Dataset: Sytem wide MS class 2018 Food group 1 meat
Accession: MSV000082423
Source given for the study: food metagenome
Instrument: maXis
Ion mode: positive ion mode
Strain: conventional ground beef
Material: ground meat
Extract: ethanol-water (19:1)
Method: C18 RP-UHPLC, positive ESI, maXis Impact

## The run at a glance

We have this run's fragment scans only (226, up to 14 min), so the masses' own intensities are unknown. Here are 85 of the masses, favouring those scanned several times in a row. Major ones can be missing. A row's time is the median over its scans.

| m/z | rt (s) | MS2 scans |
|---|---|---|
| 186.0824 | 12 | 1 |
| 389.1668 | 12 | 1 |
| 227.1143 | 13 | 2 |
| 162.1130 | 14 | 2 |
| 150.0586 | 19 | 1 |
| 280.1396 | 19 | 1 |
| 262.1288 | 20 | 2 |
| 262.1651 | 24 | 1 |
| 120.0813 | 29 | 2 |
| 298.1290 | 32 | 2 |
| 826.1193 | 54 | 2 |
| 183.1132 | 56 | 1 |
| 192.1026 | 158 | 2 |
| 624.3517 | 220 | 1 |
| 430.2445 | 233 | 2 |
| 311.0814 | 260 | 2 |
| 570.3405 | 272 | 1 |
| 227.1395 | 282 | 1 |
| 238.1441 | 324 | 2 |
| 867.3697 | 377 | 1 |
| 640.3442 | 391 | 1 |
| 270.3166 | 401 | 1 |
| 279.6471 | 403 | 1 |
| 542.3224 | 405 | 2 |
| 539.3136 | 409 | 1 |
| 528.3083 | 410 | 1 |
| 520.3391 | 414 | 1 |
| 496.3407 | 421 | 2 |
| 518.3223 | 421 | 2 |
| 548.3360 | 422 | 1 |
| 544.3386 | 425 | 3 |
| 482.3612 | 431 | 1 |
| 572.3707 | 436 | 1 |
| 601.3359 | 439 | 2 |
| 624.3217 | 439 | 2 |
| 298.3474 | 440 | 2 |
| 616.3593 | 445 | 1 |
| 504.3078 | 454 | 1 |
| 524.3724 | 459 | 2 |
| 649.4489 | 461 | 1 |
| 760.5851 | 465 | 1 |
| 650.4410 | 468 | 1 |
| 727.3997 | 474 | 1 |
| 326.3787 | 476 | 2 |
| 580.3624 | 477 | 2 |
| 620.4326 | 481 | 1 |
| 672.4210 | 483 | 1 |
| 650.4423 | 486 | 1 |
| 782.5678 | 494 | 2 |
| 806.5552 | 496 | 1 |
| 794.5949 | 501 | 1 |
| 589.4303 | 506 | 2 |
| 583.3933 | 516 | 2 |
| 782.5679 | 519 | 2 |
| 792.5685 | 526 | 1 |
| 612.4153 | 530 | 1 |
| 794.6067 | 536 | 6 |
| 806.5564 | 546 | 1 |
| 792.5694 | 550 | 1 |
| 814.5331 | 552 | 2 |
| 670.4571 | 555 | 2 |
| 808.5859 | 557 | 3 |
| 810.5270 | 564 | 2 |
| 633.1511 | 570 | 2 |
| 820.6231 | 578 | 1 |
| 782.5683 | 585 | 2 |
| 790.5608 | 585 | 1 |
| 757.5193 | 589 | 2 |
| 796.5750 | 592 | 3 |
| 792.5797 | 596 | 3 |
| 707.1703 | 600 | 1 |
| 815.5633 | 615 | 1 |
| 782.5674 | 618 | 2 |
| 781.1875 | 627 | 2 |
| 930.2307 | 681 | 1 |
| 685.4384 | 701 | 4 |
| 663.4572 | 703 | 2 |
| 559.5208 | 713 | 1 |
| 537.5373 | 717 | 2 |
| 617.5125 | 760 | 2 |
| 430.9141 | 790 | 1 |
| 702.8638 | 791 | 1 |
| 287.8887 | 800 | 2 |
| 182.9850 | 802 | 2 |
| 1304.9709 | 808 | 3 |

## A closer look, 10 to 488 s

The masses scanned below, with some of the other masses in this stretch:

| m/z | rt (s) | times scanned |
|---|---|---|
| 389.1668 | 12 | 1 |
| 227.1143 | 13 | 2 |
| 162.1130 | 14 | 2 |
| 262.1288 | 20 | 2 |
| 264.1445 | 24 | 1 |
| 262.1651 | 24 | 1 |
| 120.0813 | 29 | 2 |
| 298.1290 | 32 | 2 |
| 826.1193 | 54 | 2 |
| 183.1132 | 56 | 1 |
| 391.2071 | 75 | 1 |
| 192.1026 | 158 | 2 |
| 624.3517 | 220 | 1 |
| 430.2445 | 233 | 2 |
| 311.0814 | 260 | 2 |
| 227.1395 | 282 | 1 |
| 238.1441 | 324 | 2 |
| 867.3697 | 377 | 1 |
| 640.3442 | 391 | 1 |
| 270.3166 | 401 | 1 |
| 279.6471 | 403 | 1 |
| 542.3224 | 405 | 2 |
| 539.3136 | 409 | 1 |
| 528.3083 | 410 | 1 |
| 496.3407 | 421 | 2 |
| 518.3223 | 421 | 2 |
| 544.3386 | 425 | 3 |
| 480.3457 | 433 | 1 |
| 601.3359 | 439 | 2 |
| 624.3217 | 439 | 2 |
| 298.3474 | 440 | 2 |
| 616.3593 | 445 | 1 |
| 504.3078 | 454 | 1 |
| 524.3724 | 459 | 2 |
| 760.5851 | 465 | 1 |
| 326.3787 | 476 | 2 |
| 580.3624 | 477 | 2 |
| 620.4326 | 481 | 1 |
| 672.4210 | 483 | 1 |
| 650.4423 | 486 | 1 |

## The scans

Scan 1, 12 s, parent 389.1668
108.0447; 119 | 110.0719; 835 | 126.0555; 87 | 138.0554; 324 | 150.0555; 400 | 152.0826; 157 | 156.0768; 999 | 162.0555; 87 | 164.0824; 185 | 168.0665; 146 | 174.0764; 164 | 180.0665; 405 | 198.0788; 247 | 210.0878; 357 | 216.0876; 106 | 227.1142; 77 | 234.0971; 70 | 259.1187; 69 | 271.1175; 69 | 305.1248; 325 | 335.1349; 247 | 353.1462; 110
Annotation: Ion C15H25N4O8+, likely [M+H]+ of C15H24N4O8; structure open. Confidence 0.99.
Annotated peaks:
108.0447 C6H6NO+
110.0719 C5H8N3+
126.0555 C6H8NO2+
138.0554 C7H8NO2+
150.0555 C8H8NO2+
152.0826 C7H10N3O+
156.0768 C6H10N3O2+
162.0555 C9H8NO2+
164.0824 C8H10N3O+
168.0665 C8H10NO3+
174.0764 C7H12NO4+
180.0665 C9H10NO3+
198.0788 C12H10N2O+•
210.0878 C9H12N3O3+
216.0876 C9H14NO5+
259.1187 C12H19O6+
335.1349 C12H21N3O8+•
353.1462 C15H21N4O6+
Ranked candidates for C15H24N4O8 [M+H]+:
O=C(CCNCC(=O)C(O)C(O)C(O)CO)NC(Cc1cnc[nH]1)C(=O)O (in silico), p=17%
O=C(CCNCC1(O)OC(CO)C(O)C1O)NC(Cc1cnc[nH]1)C(=O)O (in silico), p=3%
other, p=80%

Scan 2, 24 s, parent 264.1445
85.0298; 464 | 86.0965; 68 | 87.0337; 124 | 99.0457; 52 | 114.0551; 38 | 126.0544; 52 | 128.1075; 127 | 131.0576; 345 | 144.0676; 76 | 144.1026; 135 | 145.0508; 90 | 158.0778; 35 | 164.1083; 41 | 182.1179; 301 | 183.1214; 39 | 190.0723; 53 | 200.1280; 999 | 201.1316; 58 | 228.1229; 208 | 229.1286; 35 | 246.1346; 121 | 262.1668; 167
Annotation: Lipid: CAR 4:0;O2 (C11H21NO6, [M+H]+).
Annotated peaks:
86.0965 C5H12N+
128.1075 C7H14NO+
144.1026 C7H14NO2+
145.0508 C6H9O4+
164.1083 C10H14NO+
182.1179 C10H16NO2+
190.0723 C7H12NO5+
246.1346 C11H20NO5+

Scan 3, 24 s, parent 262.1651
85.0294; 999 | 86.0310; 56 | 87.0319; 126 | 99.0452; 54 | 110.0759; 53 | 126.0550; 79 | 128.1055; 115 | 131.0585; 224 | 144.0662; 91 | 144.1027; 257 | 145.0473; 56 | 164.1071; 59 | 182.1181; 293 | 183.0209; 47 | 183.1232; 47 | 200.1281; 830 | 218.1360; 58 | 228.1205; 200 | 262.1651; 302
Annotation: CAR 5:0;O, C12H23NO5, [M+H]+; acylcarnitine by its class-specific fragments.
Annotated peaks:
85.0294 C4H5O2+
99.0452 C5H7O2+
126.0550 C6H8NO2+
144.0662 C6H10NO3+
144.1027 C7H14NO2+
164.1071 C10H14NO+
182.1181 C10H16NO2+
200.1281 C10H18NO3+
262.1651 C12H24NO5+ precursor

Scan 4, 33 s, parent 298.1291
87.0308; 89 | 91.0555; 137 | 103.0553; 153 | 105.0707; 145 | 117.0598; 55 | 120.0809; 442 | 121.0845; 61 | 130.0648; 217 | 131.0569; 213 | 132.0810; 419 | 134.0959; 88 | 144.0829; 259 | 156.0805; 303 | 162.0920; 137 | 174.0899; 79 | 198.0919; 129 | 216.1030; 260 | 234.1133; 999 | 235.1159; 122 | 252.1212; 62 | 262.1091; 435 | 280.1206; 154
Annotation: Ion C14H20NO6+, likely [M+H]+ of C14H19NO6; structure open. Confidence 0.99. Likely class: Carboxylic acids and derivatives.
Annotated peaks:
91.0555 C7H7+
103.0553 C8H7+
105.0707 C8H9+
120.0809 C8H10N+
130.0648 C9H8N+
132.0810 C9H10N+
162.0920 C10H12NO+
198.0919 C13H12NO+
216.1030 C13H14NO2+
234.1133 C13H16NO3+
262.1091 C14H16NO4+
Ranked candidates for C14H19NO6 [M+H]+:
O=C(O)C(Cc1ccccc1)NCC1(O)OCC(O)C1O, p=28%
O=CC(NC(Cc1ccccc1)C(=O)O)C(O)C(O)CO (in silico), p=5%
O=C(O)C(Cc1ccccc1)N=CC(O)C(O)C(O)CO (in silico), p=3%
other, p=64%

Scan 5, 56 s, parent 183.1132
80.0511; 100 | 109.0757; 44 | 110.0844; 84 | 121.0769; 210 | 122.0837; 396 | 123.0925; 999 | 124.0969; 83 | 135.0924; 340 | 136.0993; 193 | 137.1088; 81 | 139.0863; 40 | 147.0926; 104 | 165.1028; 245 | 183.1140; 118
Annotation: Ion C9H15N2O2+, likely [M+H]+ of C9H14N2O2; structure open. Confidence 0.91. Likely class: Diazines.
Annotated peaks:
109.0757 C6H9N2+
121.0769 C7H9N2+
122.0837 C7H10N2+•
123.0925 C7H11N2+
135.0924 C8H11N2+
136.0993 C8H12N2+•
137.1088 C8H13N2+
147.0926 C9H11N2+
165.1028 C9H13N2O+
183.1140 C9H15N2O2+ precursor
Ranked candidates for C9H14N2O2 [M+H]+:
Cc1cnc(C)c(CC(O)CO)n1 (in silico), p=6%
Cc1cnc(CC(O)CO)c(C)n1 (in silico), p=4%
3-(5,6-dimethylpyrazin-2-yl)propane-1,2-diol, Cc1ncc(CC(O)CO)nc1C (in silico), p=4%
other, p=86%

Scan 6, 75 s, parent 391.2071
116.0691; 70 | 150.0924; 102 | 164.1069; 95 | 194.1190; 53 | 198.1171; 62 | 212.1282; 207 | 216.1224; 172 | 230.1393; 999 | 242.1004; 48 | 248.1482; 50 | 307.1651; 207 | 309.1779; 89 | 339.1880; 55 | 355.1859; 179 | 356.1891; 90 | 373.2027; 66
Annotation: Ion C17H31N2O8+, likely [M+H]+ of C17H30N2O8; structure open. Confidence 0.95.
Annotated peaks:
150.0924 C9H12NO+
164.1069 C10H14NO+
194.1190 C11H16NO2+
212.1282 C11H18NO3+
230.1393 C11H20NO4+
Ranked candidates for C17H30N2O8 [M+H]+:
CC(C)CC(NCC(=O)C(O)C(O)C(O)CO)C(=O)N1CCCC1C(=O)O (in silico), p=12%
CCC(C)C(NCC(=O)C(O)C(O)C(O)CO)C(=O)N1CCCC1C(=O)O (in silico), p=4%
other, p=84%

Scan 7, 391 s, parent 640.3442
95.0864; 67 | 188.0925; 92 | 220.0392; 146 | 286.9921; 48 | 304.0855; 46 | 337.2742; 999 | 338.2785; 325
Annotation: The ion is C29H55NO12P+. Confidence 1.00. Likely class: Glycerophospholipids.
Annotated peaks:
95.0864 C7H11+
188.0925 C8H14NO4+
337.2742 C21H37O3+

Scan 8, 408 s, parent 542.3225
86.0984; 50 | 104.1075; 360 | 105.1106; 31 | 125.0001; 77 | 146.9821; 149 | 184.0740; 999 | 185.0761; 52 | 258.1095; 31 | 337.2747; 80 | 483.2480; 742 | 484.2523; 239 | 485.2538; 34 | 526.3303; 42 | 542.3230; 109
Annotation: The ion is C26H50NNaO7P+. Confidence 0.97.
Annotated peaks:
104.1075 C5H14NO+
146.9821 C2H5NaO4P+
337.2747 C21H37O3+
542.3230 C26H50NNaO7P+ precursor

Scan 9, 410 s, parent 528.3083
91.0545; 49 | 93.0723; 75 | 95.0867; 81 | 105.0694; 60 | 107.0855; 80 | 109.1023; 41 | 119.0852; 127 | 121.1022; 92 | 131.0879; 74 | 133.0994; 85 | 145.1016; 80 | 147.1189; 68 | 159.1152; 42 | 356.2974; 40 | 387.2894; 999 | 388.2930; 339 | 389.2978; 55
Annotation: Fragments are those of a lysophosphatidylethanolamine. Mass fits LPE 22:5, C27H46NO7P, as [M+H]+.
Annotated peaks:
91.0545 C7H7+
95.0867 C7H11+
105.0694 C8H9+
107.0855 C8H11+
109.1023 C8H13+
119.0852 C9H11+
121.1022 C9H13+
145.1016 C11H13+
387.2894 C25H39O3+

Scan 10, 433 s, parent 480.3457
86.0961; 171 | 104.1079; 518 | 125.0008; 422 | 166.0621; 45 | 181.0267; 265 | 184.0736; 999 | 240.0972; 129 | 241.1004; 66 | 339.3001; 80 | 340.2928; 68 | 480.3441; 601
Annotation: LPC O-16:1, C24H50NO6P, [M+H]+ (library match). Double-bond position and branching are not determined.
Annotated peaks:
86.0961 C5H12N+
104.1079 C5H14NO+
125.0008 C2H6O4P+
181.0267 C5H10O5P+
480.3441 C24H51NO6P+ precursor

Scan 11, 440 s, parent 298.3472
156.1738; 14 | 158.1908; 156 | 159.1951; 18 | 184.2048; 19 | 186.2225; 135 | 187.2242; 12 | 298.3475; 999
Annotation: The ion is C20H44N+. Confidence 1.00. Likely class: Organonitrogen compounds.
Annotated peaks:
158.1908 C10H24N+
186.2225 C12H28N+
298.3475 C20H44N+ precursor

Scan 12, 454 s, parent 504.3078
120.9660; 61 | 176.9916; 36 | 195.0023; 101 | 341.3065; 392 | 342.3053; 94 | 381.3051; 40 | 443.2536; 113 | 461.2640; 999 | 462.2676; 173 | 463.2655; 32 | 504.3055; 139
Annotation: LPE 18:0, C23H48NO7P, [M+Na]+ (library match).
Annotated peaks:
341.3065 C21H41O3+
443.2536 C21H41NaO6P+
461.2640 C21H43NaO7P+
504.3055 C23H48NNaO7P+ precursor

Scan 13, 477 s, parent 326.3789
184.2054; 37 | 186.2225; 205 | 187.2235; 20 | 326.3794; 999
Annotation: Didecyl-dimethylammonium, CCCCCCCCCC[N+](C)(C)CCCCCCCCCC or a close isomer (C22H48N, [M]+). Confidence 0.96. Likely class: Organonitrogen compounds.
Annotated peaks:
186.2225 C12H28N+
326.3794 C22H48N+ precursor

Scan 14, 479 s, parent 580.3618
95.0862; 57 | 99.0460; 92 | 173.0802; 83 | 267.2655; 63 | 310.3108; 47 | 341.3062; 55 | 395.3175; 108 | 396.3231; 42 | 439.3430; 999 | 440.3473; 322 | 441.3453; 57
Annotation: The ion is C28H55NO9P+. Confidence 0.98.
Annotated peaks:
95.0862 C7H11+
310.3108 C20H40NO+
341.3062 C21H41O3+
395.3175 C24H43O4+
439.3430 C26H47O5+

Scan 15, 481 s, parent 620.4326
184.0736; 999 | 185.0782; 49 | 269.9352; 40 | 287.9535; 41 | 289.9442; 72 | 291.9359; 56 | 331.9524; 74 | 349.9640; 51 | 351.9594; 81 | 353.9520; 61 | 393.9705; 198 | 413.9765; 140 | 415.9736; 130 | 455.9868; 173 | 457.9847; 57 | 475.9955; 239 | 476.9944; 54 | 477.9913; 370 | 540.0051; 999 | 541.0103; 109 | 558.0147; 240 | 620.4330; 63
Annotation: Lipid: PC 24:1 (C32H62NO8P, [M+H]+).

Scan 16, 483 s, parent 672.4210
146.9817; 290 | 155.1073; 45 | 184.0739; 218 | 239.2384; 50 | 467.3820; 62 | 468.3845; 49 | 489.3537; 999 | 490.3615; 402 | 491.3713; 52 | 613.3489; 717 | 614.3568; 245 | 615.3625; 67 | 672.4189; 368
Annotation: Lipid PC 25:1;O (C33H64NO9P, [M+Na]+); chains and positions are not fixed. Confidence 0.98.
Annotated peaks:
146.9817 C2H5NaO4P+
155.1073 C9H15O2+
239.2384 C16H31O+
489.3537 C30H50O3P+
491.3713 C28H52NaO5+
613.3489 C30H55NaO9P+
672.4189 C33H64NNaO9P+ precursor

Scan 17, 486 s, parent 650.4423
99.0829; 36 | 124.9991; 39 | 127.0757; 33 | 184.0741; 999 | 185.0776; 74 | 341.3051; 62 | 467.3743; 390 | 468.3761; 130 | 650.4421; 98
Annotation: Ion C33H65NO9P+, likely [M+H]+ of C33H64NO9P; structure open. Confidence 0.91.
Annotated peaks:
341.3051 C21H41O3+
467.3743 C28H51O5+
650.4421 C33H65NO9P+ precursor

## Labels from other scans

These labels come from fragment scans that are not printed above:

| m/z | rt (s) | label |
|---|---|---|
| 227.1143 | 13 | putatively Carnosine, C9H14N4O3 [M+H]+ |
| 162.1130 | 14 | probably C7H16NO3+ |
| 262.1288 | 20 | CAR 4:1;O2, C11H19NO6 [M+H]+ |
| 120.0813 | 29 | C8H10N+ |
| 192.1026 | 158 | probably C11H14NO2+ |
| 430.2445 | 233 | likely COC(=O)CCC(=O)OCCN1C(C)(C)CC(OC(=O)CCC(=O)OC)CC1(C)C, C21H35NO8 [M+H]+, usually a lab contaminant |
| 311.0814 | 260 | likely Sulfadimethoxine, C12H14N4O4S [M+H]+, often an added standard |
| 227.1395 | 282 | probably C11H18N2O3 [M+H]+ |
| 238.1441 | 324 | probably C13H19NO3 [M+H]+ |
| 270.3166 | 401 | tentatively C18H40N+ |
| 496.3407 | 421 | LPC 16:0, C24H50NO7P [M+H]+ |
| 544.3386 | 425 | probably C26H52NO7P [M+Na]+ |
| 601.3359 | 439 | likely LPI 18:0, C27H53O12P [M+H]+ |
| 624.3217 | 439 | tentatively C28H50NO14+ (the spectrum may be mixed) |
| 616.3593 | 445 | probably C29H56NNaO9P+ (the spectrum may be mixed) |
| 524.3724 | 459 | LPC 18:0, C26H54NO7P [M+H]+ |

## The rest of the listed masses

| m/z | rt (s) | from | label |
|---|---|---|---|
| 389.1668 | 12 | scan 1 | probably C15H24N4O8 [M+H]+ |
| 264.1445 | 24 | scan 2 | CAR 4:0;O2, C11H21NO6 [M+H]+ |
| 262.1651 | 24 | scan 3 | CAR 5:0;O, C12H23NO5 [M+H]+ |
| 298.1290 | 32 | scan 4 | probably C14H19NO6 [M+H]+ |
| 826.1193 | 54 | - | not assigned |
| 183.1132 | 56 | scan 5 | probably C9H14N2O2 [M+H]+ |
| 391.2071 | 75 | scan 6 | probably C17H30N2O8 [M+H]+ |
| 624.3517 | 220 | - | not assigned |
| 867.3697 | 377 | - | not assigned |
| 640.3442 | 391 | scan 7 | C29H55NO12P+ |
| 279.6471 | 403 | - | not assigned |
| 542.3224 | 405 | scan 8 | C26H50NNaO7P+ |
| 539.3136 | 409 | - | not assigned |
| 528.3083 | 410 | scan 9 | LPE 22:5, C27H46NO7P [M+H]+ |
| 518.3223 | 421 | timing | probably [M+Na]+ of the molecule that gives 496.3407 (LPC 16:0) |
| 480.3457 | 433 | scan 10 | putatively LPC O-16:1, C24H50NO6P [M+H]+ |
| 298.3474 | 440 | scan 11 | C20H44N+ |
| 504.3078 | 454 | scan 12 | putatively LPE 18:0, C23H48NO7P [M+Na]+ |
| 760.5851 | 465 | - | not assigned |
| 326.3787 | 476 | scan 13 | Didecyl-dimethylammonium or an isomer, C22H48N [M]+, usually a lab contaminant |
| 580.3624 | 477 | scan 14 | C28H55NO9P+ |
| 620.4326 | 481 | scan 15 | PC 24:1, C32H62NO8P [M+H]+ |
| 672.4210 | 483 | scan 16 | PC 25:1;O, C33H64NO9P [M+Na]+ |
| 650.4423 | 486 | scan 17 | probably C33H64NO9P [M+H]+ |

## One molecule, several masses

- At 421 s, 2 masses probably come from one molecule, LPC 16:0 (C24H50NO7P): 496.3407 [M+H]+ and 518.3223 [M+Na]+.